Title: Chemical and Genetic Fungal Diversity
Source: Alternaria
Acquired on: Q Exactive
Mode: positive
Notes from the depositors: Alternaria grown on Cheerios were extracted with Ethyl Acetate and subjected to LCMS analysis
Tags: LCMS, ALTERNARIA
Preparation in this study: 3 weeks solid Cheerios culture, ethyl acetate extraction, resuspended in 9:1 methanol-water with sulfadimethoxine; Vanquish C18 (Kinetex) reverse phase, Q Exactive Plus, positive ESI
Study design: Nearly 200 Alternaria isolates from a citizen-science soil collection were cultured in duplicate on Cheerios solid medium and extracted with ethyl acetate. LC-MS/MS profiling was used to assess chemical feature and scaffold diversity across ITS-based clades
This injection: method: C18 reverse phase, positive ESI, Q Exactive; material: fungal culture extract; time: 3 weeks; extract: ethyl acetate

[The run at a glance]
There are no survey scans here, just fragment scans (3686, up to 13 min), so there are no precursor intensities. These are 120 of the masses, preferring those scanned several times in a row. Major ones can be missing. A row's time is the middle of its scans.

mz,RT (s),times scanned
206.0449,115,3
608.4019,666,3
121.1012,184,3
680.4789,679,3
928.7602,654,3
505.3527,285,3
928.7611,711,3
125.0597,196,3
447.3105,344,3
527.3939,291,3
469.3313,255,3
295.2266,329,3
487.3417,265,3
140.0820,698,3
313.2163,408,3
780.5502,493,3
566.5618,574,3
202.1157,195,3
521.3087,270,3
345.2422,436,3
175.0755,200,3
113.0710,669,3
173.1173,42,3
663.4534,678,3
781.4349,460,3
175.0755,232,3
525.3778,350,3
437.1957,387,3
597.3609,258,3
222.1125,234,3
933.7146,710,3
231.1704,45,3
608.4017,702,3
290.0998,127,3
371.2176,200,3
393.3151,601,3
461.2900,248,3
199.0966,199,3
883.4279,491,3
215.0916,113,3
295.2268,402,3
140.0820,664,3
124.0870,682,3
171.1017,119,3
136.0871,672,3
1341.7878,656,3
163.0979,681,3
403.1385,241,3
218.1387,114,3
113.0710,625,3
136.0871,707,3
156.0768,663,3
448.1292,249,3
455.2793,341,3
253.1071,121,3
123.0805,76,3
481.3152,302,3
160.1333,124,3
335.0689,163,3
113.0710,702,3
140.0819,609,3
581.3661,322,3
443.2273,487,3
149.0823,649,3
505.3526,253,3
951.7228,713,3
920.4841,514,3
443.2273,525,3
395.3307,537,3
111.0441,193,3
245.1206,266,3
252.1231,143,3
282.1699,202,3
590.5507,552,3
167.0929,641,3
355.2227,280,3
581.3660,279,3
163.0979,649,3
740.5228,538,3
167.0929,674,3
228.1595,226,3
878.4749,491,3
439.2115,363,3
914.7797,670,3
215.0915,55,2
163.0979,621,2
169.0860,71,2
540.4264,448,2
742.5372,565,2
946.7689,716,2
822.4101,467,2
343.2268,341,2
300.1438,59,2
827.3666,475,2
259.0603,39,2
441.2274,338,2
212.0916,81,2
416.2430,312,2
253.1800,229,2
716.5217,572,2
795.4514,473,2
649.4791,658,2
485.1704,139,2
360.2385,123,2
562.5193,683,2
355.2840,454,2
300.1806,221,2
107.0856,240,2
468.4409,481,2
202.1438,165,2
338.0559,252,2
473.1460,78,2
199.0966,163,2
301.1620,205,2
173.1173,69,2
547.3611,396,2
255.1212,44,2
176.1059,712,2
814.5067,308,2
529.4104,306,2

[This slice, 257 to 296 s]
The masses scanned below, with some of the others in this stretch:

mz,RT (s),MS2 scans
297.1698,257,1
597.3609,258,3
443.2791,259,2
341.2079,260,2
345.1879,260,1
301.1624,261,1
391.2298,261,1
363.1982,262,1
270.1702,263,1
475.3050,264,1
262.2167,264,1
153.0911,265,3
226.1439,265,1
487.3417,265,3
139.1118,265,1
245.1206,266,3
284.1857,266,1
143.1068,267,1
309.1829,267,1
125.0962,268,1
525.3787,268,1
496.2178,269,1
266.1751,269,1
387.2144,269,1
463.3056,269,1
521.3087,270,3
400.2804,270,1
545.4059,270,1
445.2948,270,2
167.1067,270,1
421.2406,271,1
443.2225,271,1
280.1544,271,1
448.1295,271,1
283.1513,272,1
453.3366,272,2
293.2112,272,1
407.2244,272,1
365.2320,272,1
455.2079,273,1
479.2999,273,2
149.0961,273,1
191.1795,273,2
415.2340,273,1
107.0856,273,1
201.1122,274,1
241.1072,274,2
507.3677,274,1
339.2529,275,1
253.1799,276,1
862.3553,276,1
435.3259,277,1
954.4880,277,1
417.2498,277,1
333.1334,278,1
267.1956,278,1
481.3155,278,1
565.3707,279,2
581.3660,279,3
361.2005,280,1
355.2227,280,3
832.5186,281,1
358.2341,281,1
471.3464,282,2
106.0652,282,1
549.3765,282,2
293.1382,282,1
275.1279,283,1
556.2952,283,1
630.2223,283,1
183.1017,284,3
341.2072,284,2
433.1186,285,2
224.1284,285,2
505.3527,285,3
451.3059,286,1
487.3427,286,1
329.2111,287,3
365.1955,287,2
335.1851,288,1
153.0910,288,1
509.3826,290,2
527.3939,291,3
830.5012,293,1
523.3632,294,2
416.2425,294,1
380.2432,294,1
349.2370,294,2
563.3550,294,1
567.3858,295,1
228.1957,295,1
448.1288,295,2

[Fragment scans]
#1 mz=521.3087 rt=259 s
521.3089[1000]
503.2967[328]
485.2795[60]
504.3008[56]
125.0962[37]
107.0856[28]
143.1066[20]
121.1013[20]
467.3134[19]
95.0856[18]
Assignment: C27H46NaO8+; most likely C27H46O8 as [M+Na]+. No structure assigned. (p = 0.76).
Fragment ions: 521.3089: C27H46NaO8+ (precursor); 503.2967: C27H44NaO7+; 143.1066: C8H15O2+; 125.0962: C8H13O+; 107.0856: C8H11+; 95.0856: C7H11+

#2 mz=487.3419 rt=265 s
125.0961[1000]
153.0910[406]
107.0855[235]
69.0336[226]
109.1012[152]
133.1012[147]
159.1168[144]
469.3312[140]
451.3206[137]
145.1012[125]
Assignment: Composition C30H47O5+; not identified further. (p = 1.00).
Fragment ions: 469.3312: C30H45O4+; 451.3206: C30H43O3+; 159.1168: C12H15+; 153.0910: C9H13O2+; 145.1012: C11H13+; 133.1012: C10H13+; 125.0961: C8H13O+; 109.1012: C8H13+; 107.0855: C8H11+; 69.0336: C4H5O+

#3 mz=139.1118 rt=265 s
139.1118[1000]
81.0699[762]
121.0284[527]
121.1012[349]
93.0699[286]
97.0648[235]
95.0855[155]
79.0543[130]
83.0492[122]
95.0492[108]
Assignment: Composition C9H15O+; not identified further. (p = 1.00).
Fragment ions: 139.1118: C9H15O+ (precursor); 97.0648: C6H9O+; 95.0855: C7H11+; 95.0492: C6H7O+; 93.0699: C7H9+; 83.0492: C5H7O+; 81.0699: C6H9+; 79.0543: C6H7+

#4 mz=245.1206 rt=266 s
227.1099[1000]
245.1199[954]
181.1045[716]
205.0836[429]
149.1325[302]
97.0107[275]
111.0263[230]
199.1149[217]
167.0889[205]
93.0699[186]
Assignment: Composition C12H21O3S+; not identified further. (p = 0.99).
Fragment ions: 245.1199: C12H21O3S+ (precursor); 227.1099: C12H19O2S+; 199.1149: C11H19OS+; 181.1045: C11H17S+; 167.0889: C10H15S+; 149.1325: C11H17+; 111.0263: C6H7S+; 97.0107: C5H5S+; 93.0699: C7H9+

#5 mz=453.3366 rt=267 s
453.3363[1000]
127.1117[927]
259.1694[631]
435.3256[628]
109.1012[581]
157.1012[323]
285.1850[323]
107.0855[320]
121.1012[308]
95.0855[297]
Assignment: Composition C30H45O3+; not identified further. (p = 1.00).
Fragment ions: 453.3363: C30H45O3+ (precursor); 435.3256: C30H43O2+; 285.1850: C19H25O2+; 259.1694: C17H23O2+; 157.1012: C12H13+; 127.1117: C8H15O+; 109.1012: C8H13+; 107.0855: C8H11+; 95.0855: C7H11+

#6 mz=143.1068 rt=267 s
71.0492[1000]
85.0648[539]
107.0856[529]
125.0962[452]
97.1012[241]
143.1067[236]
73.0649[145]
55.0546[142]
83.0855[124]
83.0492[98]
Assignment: Composition C8H15O2+; not identified further. (p = 1.00).
Fragment ions: 143.1067: C8H15O2+ (precursor); 125.0962: C8H13O+; 107.0856: C8H11+; 97.1012: C7H13+; 85.0648: C5H9O+; 83.0855: C6H11+; 83.0492: C5H7O+; 73.0649: C4H9O+; 71.0492: C4H7O+; 55.0546: C4H7+

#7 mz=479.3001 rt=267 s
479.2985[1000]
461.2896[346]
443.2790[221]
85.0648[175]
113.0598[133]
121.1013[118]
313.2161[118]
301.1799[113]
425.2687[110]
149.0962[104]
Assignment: Composition C27H43O7+; not identified further. (p = 1.00).
Fragment ions: 479.2985: C27H43O7+ (precursor); 461.2896: C27H41O6+; 443.2790: C27H39O5+; 425.2687: C27H37O4+; 313.2161: C21H29O2+; 301.1799: C19H25O3+; 149.0962: C10H13O+; 113.0598: C6H9O2+; 85.0648: C5H9O+

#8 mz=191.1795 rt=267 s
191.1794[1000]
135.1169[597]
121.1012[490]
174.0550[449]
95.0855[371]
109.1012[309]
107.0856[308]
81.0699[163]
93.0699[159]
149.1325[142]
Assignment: Composition C14H23+; not identified further. (p = 1.00).
Fragment ions: 191.1794: C14H23+ (precursor); 149.1325: C11H17+; 135.1169: C10H15+; 109.1012: C8H13+; 107.0856: C8H11+; 95.0855: C7H11+; 93.0699: C7H9+; 81.0699: C6H9+

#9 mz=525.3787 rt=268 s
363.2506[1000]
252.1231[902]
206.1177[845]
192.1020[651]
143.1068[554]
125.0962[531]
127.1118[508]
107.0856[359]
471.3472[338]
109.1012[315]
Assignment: Ion formula probably C30H53O7+. (p = 0.55).
Fragment ions: 471.3472: C30H47O4+; 143.1068: C8H15O2+; 127.1118: C8H15O+; 125.0962: C8H13O+; 109.1012: C8H13+; 107.0856: C8H11+

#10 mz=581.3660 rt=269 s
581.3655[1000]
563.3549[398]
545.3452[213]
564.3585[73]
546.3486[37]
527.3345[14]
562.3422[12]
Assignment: C30H54NaO9+; most likely C30H54O9 as [M+Na]+. No structure assigned. (p = 0.93).
Fragment ions: 581.3655: C30H54NaO9+ (precursor); 563.3549: C30H52NaO8+

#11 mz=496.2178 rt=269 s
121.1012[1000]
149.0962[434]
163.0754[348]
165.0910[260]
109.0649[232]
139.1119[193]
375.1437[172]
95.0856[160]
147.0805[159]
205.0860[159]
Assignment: C24H34NO10+; most likely C24H30O10 as [M+NH4]+. No structure assigned. (p = 0.73).
Fragment ions: 375.1437: C20H23O7+; 205.0860: C12H13O3+; 165.0910: C10H13O2+; 163.0754: C10H11O2+; 149.0962: C10H13O+; 147.0805: C10H11O+; 139.1119: C9H15O+; 109.0649: C7H9O+; 95.0856: C7H11+

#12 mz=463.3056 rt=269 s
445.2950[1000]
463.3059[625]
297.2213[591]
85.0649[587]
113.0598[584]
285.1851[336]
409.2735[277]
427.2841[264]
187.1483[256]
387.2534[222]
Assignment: Composition C27H43O6+; not identified further. (p = 1.00). Class: Steroids and steroid derivatives.
Fragment ions: 463.3059: C27H43O6+ (precursor); 445.2950: C27H41O5+; 427.2841: C27H39O4+; 409.2735: C27H37O3+; 387.2534: C24H35O4+; 297.2213: C21H29O+; 285.1851: C19H25O2+; 187.1483: C14H19+; 113.0598: C6H9O2+; 85.0649: C5H9O+

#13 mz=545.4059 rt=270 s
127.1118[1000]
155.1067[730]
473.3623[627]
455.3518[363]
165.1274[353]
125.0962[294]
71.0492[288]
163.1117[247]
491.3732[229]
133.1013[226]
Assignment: Ion formula probably C30H57O8+. This ion alone may not settle the call. (p = 0.68).
Fragment ions: 491.3732: C30H51O5+; 473.3623: C30H49O4+; 455.3518: C30H47O3+; 165.1274: C11H17O+; 163.1117: C11H15O+; 155.1067: C9H15O2+; 133.1013: C10H13+; 127.1118: C8H15O+; 125.0962: C8H13O+; 71.0492: C4H7O+

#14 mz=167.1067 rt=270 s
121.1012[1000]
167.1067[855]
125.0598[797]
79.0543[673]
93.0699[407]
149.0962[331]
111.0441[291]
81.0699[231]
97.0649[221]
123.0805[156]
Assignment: Composition C10H15O2+; not identified further. (p = 1.00).
Fragment ions: 167.1067: C10H15O2+ (precursor); 149.0962: C10H13O+; 125.0598: C7H9O2+; 123.0805: C8H11O+; 111.0441: C6H7O2+; 97.0649: C6H9O+; 93.0699: C7H9+; 81.0699: C6H9+; 79.0543: C6H7+

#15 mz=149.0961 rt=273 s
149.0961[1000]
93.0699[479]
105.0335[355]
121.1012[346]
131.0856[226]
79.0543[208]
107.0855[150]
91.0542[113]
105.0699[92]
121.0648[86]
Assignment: Composition C10H13O+; not identified further. (p = 1.00).
Fragment ions: 149.0961: C10H13O+ (precursor); 131.0856: C10H11+; 121.0648: C8H9O+; 107.0855: C8H11+; 105.0699: C8H9+; 105.0335: C7H5O+; 93.0699: C7H9+; 91.0542: C7H7+; 79.0543: C6H7+

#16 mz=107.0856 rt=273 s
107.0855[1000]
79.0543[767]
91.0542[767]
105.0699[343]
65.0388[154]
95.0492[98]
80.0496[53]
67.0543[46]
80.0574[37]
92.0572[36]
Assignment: Composition C8H11+; not identified further. (p = 1.00).
Fragment ions: 107.0855: C8H11+ (precursor); 91.0542: C7H7+; 79.0543: C6H7+; 67.0543: C5H7+; 65.0388: C5H5+

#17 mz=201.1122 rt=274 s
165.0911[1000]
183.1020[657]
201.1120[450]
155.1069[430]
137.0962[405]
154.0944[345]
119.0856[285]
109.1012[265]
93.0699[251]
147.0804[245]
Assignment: Composition C10H17O4+; not identified further. (p = 1.00).
Fragment ions: 201.1120: C10H17O4+ (precursor); 183.1020: C10H15O3+; 165.0911: C10H13O2+; 155.1069: C9H15O2+; 147.0804: C10H11O+; 137.0962: C9H13O+; 119.0856: C9H11+; 109.1012: C8H13+; 93.0699: C7H9+

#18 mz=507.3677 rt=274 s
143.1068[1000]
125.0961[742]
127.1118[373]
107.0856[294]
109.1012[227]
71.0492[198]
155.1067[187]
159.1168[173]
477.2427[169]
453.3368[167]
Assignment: Level 3: related to the [M+H]+ ion of Cycloastragenol, CC(C)(O)C1CCC(C)(C2C(O)CC3(C)C4CC(O)C5C(C)(C)C(O)CCC56CC46CCC23C)O1, with +O (+15.9949 Da). (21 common, 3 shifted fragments) That gives C30H50O6 ([M+H]+). Treat the relationship as a lead only.
Fragment ions: 453.3368: C30H45O3+; 159.1168: C12H15+; 143.1068: C8H15O2+; 127.1118: C8H15O+; 125.0961: C8H13O+; 109.1012: C8H13+; 107.0856: C8H11+; 71.0492: C4H7O+

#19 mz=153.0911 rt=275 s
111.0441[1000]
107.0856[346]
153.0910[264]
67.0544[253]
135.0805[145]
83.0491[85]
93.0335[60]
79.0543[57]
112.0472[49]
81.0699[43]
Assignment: Composition C9H13O2+; not identified further. (p = 0.99).
Fragment ions: 153.0910: C9H13O2+ (precursor); 135.0805: C9H11O+; 111.0441: C6H7O2+; 107.0856: C8H11+; 93.0335: C6H5O+; 83.0491: C5H7O+; 81.0699: C6H9+; 79.0543: C6H7+; 67.0544: C5H7+

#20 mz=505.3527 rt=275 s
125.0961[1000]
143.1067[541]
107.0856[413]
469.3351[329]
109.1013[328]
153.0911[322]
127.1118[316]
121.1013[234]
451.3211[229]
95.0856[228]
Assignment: Composition C30H49O6+; not identified further. (p = 1.00). Class: Prenol lipids.
Fragment ions: 451.3211: C30H43O3+; 153.0911: C9H13O2+; 143.1067: C8H15O2+; 127.1118: C8H15O+; 125.0961: C8H13O+; 109.1013: C8H13+; 107.0856: C8H11+; 95.0856: C7H11+

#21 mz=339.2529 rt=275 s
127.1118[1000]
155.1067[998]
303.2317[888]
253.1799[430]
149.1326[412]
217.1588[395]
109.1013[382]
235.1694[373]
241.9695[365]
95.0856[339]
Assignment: Composition C20H35O4+; not identified further. (p = 1.00).
Fragment ions: 303.2317: C20H31O2+; 253.1799: C15H25O3+; 235.1694: C15H23O2+; 155.1067: C9H15O2+; 149.1326: C11H17+; 127.1118: C8H15O+; 109.1013: C8H13+; 95.0856: C7H11+

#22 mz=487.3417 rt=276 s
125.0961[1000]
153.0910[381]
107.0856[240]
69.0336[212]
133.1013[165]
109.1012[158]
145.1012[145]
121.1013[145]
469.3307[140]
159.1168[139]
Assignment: Composition C30H47O5+; not identified further. (p = 1.00). Class: Prenol lipids.
Fragment ions: 469.3307: C30H45O4+; 159.1168: C12H15+; 153.0910: C9H13O2+; 145.1012: C11H13+; 133.1013: C10H13+; 125.0961: C8H13O+; 109.1012: C8H13+; 107.0856: C8H11+; 69.0336: C4H5O+

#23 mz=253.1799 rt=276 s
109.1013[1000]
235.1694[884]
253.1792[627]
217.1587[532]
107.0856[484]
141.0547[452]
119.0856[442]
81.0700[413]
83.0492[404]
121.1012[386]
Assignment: Composition C15H25O3+; not identified further. (p = 1.00).
Fragment ions: 253.1792: C15H25O3+ (precursor); 235.1694: C15H23O2+; 217.1587: C15H21O+; 141.0547: C7H9O3+; 119.0856: C9H11+; 109.1013: C8H13+; 107.0856: C8H11+; 83.0492: C5H7O+; 81.0700: C6H9+

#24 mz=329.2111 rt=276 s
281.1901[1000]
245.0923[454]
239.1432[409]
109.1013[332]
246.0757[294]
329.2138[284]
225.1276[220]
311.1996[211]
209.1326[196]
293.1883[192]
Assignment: Composition C21H29O3+; not identified further. (p = 0.99).
Fragment ions: 329.2138: C21H29O3+ (precursor); 281.1901: C20H25O+; 239.1432: C17H19O+; 225.1276: C16H17O+; 209.1326: C16H17+; 109.1013: C8H13+

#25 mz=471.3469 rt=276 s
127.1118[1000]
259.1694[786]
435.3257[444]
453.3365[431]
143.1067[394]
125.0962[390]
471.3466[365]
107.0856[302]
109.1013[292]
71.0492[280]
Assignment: Composition C30H47O4+; not identified further. (p = 1.00).
Fragment ions: 471.3466: C30H47O4+ (precursor); 453.3365: C30H45O3+; 435.3257: C30H43O2+; 259.1694: C17H23O2+; 143.1067: C8H15O2+; 127.1118: C8H15O+; 125.0962: C8H13O+; 109.1013: C8H13+; 107.0856: C8H11+; 71.0492: C4H7O+

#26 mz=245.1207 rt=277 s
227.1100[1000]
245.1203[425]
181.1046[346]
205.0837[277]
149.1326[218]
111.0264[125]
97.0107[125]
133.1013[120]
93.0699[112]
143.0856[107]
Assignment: Composition C12H21O3S+; not identified further. (p = 0.99).
Fragment ions: 245.1203: C12H21O3S+ (precursor); 227.1100: C12H19O2S+; 181.1046: C11H17S+; 149.1326: C11H17+; 143.0856: C11H11+; 133.1013: C10H13+; 111.0264: C6H7S+; 97.0107: C5H5S+; 93.0699: C7H9+

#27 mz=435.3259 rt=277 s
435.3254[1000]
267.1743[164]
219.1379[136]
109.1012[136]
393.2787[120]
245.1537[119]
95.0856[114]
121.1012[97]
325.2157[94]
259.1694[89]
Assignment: Composition C30H43O2+; not identified further. (p = 0.99).
Fragment ions: 435.3254: C30H43O2+ (precursor); 393.2787: C27H37O2+; 325.2157: C22H29O2+; 267.1743: C19H23O+; 259.1694: C17H23O2+; 245.1537: C16H21O2+; 219.1379: C14H19O2+; 109.1012: C8H13+; 95.0856: C7H11+

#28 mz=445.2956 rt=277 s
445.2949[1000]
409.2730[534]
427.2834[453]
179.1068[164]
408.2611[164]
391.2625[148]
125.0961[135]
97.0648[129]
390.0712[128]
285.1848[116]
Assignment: Ion formula probably C27H41O5+. (p = 0.85).
Fragment ions: 445.2949: C27H41O5+ (precursor); 427.2834: C27H39O4+; 409.2730: C27H37O3+; 391.2625: C27H35O2+; 285.1848: C19H25O2+; 179.1068: C11H15O2+; 125.0961: C8H13O+; 97.0648: C6H9O+

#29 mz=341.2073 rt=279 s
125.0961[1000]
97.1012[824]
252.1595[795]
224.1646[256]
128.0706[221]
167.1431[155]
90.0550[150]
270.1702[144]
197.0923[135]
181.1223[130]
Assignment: Ion formula probably C17H29N2O5+. (p = 0.81).
Fragment ions: 270.1702: C14H24NO4+; 252.1595: C14H22NO3+; 224.1646: C13H22NO2+; 197.0923: C9H13N2O3+; 181.1223: C11H17O2+; 167.1431: C11H19O+; 128.0706: C6H10NO2+; 125.0961: C8H13O+; 97.1012: C7H13+; 90.0550: C3H8NO2+

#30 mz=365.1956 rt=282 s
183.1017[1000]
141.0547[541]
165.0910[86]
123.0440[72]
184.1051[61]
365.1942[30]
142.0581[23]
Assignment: Composition C20H29O6+; not identified further. (p = 0.97).
Fragment ions: 365.1942: C20H29O6+ (precursor); 183.1017: C10H15O3+; 165.0910: C10H13O2+; 141.0547: C7H9O3+; 123.0440: C7H7O2+

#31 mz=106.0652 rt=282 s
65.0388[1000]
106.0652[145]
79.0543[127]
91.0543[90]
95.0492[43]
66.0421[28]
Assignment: Ion formula probably C7H8N+. (p = 0.74).
Fragment ions: 106.0652: C7H8N+ (precursor); 79.0543: C6H7+; 65.0388: C5H5+

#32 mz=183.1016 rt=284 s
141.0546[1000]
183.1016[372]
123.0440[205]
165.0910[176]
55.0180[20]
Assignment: Composition C10H15O3+; not identified further. (p = 1.00).
Fragment ions: 183.1016: C10H15O3+ (precursor); 165.0910: C10H13O2+; 141.0546: C7H9O3+; 123.0440: C7H7O2+

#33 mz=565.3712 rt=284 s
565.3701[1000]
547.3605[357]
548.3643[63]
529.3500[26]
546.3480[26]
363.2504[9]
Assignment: C30H54NaO8+; most likely C30H54O8 as [M+Na]+. No structure assigned. (p = 0.86).
Fragment ions: 565.3701: C30H54NaO8+ (precursor); 547.3605: C30H52NaO7+

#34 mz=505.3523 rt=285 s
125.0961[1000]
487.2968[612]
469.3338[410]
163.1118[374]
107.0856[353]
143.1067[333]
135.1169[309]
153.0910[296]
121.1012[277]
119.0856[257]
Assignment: Composition C30H49O6+; not identified further. (p = 1.00).
Fragment ions: 163.1118: C11H15O+; 153.0910: C9H13O2+; 143.1067: C8H15O2+; 135.1169: C10H15+; 125.0961: C8H13O+; 119.0856: C9H11+; 107.0856: C8H11+

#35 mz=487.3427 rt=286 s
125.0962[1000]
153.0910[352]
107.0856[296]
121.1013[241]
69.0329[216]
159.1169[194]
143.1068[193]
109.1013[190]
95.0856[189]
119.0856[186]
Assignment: Composition C30H47O5+; not identified further. (p = 1.00). Class: Prenol lipids.
Fragment ions: 159.1169: C12H15+; 153.0910: C9H13O2+; 143.1068: C8H15O2+; 125.0962: C8H13O+; 119.0856: C9H11+; 109.1013: C8H13+; 107.0856: C8H11+; 95.0856: C7H11+; 69.0329: C4H5O+

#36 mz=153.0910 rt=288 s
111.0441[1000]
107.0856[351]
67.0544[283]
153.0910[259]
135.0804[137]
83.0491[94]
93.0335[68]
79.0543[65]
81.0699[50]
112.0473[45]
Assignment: Composition C9H13O2+; not identified further. (p = 0.99).
Fragment ions: 153.0910: C9H13O2+ (precursor); 135.0804: C9H11O+; 111.0441: C6H7O2+; 107.0856: C8H11+; 93.0335: C6H5O+; 83.0491: C5H7O+; 81.0699: C6H9+; 79.0543: C6H7+; 67.0544: C5H7+

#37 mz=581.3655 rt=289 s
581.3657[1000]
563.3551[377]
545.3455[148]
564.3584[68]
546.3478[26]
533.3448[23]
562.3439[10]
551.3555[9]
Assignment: C30H54NaO9+; most likely C30H54O9 as [M+Na]+. No structure assigned. (p = 0.93).
Fragment ions: 581.3657: C30H54NaO9+ (precursor); 563.3551: C30H52NaO8+; 533.3448: C29H50NaO7+

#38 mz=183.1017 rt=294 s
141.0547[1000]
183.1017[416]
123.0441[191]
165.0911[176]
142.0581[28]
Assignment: Composition C10H15O3+; not identified further. (p = 1.00).
Fragment ions: 183.1017: C10H15O3+ (precursor); 165.0911: C10H13O2+; 141.0547: C7H9O3+; 123.0441: C7H7O2+

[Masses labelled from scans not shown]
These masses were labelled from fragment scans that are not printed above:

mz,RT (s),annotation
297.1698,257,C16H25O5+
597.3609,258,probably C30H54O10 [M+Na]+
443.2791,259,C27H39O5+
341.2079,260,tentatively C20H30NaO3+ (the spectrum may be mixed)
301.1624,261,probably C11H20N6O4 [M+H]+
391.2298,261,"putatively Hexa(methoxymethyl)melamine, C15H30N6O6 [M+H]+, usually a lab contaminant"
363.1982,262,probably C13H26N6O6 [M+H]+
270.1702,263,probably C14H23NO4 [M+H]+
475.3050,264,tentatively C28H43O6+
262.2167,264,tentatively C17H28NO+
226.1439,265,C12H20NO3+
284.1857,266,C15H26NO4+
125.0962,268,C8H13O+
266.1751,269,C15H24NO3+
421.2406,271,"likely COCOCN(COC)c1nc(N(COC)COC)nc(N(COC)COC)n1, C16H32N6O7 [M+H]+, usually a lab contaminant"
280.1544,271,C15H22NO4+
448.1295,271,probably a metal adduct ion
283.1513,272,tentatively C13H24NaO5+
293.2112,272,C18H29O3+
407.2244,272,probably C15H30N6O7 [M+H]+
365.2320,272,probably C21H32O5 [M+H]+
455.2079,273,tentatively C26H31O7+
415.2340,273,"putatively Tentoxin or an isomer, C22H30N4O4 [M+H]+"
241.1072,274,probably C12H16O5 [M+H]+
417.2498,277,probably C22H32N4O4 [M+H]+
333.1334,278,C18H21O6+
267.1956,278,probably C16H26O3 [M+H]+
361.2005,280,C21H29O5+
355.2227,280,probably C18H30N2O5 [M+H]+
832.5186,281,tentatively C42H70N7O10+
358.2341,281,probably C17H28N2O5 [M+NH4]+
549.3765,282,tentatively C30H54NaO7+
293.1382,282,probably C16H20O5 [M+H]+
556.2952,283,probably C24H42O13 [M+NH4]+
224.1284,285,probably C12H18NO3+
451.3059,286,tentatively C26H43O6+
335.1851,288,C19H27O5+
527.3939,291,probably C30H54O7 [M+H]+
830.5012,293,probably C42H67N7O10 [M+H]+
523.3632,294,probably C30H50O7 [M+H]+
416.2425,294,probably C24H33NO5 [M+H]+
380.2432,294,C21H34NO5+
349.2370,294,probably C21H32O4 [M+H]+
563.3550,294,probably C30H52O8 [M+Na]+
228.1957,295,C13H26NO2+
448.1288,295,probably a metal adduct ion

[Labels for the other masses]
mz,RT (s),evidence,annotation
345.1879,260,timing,probably [M+H-H2O]+ of the molecule that gives 363.1982 (C13H26N6O6)
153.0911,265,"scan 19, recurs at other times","C9H13O2+ (perhaps background, or a peak's tail)"
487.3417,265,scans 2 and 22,C30H47O5+
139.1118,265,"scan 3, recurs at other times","C9H15O+ (perhaps background, or a peak's tail)"
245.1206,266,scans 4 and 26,C12H21O3S+
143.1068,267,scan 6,C8H15O2+
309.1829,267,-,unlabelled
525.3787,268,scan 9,tentatively C30H53O7+
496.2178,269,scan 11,probably C24H30O10 [M+NH4]+
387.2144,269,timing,probably [M+Na]+ of the molecule that gives 365.2320 (C21H32O5)
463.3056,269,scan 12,C27H43O6+
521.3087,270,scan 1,probably C27H46O8 [M+Na]+
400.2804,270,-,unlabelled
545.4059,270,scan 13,tentatively C30H57O8+
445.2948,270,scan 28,tentatively C27H41O5+
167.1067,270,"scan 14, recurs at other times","C10H15O2+ (perhaps background, or a peak's tail)"
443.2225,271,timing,"probably [M+Na]+ of the molecule that gives 421.2406 (likely COCOCN(COC)c1nc(N(COC)COC)nc(N(COC)COC)n1), usually a lab contaminant"
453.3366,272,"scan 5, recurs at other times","C30H45O3+ (perhaps background, or a peak's tail)"
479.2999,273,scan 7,C27H43O7+
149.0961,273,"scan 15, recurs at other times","C10H13O+ (perhaps background, or a peak's tail)"
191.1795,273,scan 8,C14H23+
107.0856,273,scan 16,C8H11+
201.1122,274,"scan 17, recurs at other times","C10H17O4+ (perhaps background, or a peak's tail)"
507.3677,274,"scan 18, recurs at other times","probably C30H50O6 [M+H]+ (perhaps background, or a peak's tail)"
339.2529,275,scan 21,C20H35O4+
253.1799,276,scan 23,C15H25O3+
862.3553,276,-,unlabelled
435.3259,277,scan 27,C30H43O2+
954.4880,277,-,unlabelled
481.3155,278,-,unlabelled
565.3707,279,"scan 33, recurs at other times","probably C30H54O8 [M+Na]+ (perhaps background, or a peak's tail)"
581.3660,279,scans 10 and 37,probably C30H54O9 [M+Na]+
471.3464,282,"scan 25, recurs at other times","C30H47O4+ (perhaps background, or a peak's tail)"
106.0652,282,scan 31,tentatively C7H8N+
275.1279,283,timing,probably [M+H-H2O]+ of the molecule that gives 293.1382 (C16H20O5)
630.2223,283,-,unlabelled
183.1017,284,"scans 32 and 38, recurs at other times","C10H15O3+ (perhaps background, or a peak's tail)"
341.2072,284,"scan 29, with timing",probably [M+H]+ of the molecule that gives 358.2341 (C17H28N2O5)
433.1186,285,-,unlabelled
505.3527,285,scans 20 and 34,C30H49O6+
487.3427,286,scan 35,C30H47O5+
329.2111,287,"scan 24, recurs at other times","C21H29O3+ (perhaps background, or a peak's tail)"
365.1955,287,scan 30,C20H29O6+
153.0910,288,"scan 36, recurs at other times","C9H13O2+ (perhaps background, or a peak's tail)"
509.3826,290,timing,probably [M+H-H2O]+ of the molecule that gives 527.3939 (C30H54O7)
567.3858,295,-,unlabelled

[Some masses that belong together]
- At 262 s, 2 masses probably come from one molecule, C13H26N6O6: 363.1982 [M+H]+ and 345.1879 [M+H-H2O]+.
- At 271 s, 2 masses probably come from one molecule, likely COCOCN(COC)c1nc(N(COC)COC)nc(N(COC)COC)n1 (C16H32N6O7), usually a lab contaminant: 421.2406 [M+H]+ and 443.2225 [M+Na]+.
- At 272 s, 2 masses probably come from one molecule, C21H32O5: 365.2320 [M+H]+ and 387.2144 [M+Na]+.
- At 281 s, 2 masses probably come from one molecule, C17H28N2O5: 358.2341 [M+NH4]+ and 341.2072 [M+H]+.
- At 282 s, 2 masses probably come from one molecule, C16H20O5: 293.1382 [M+H]+ and 275.1279 [M+H-H2O]+.
- At 291 s, 2 masses probably come from one molecule, C30H54O7: 527.3939 [M+H]+ and 509.3826 [M+H-H2O]+.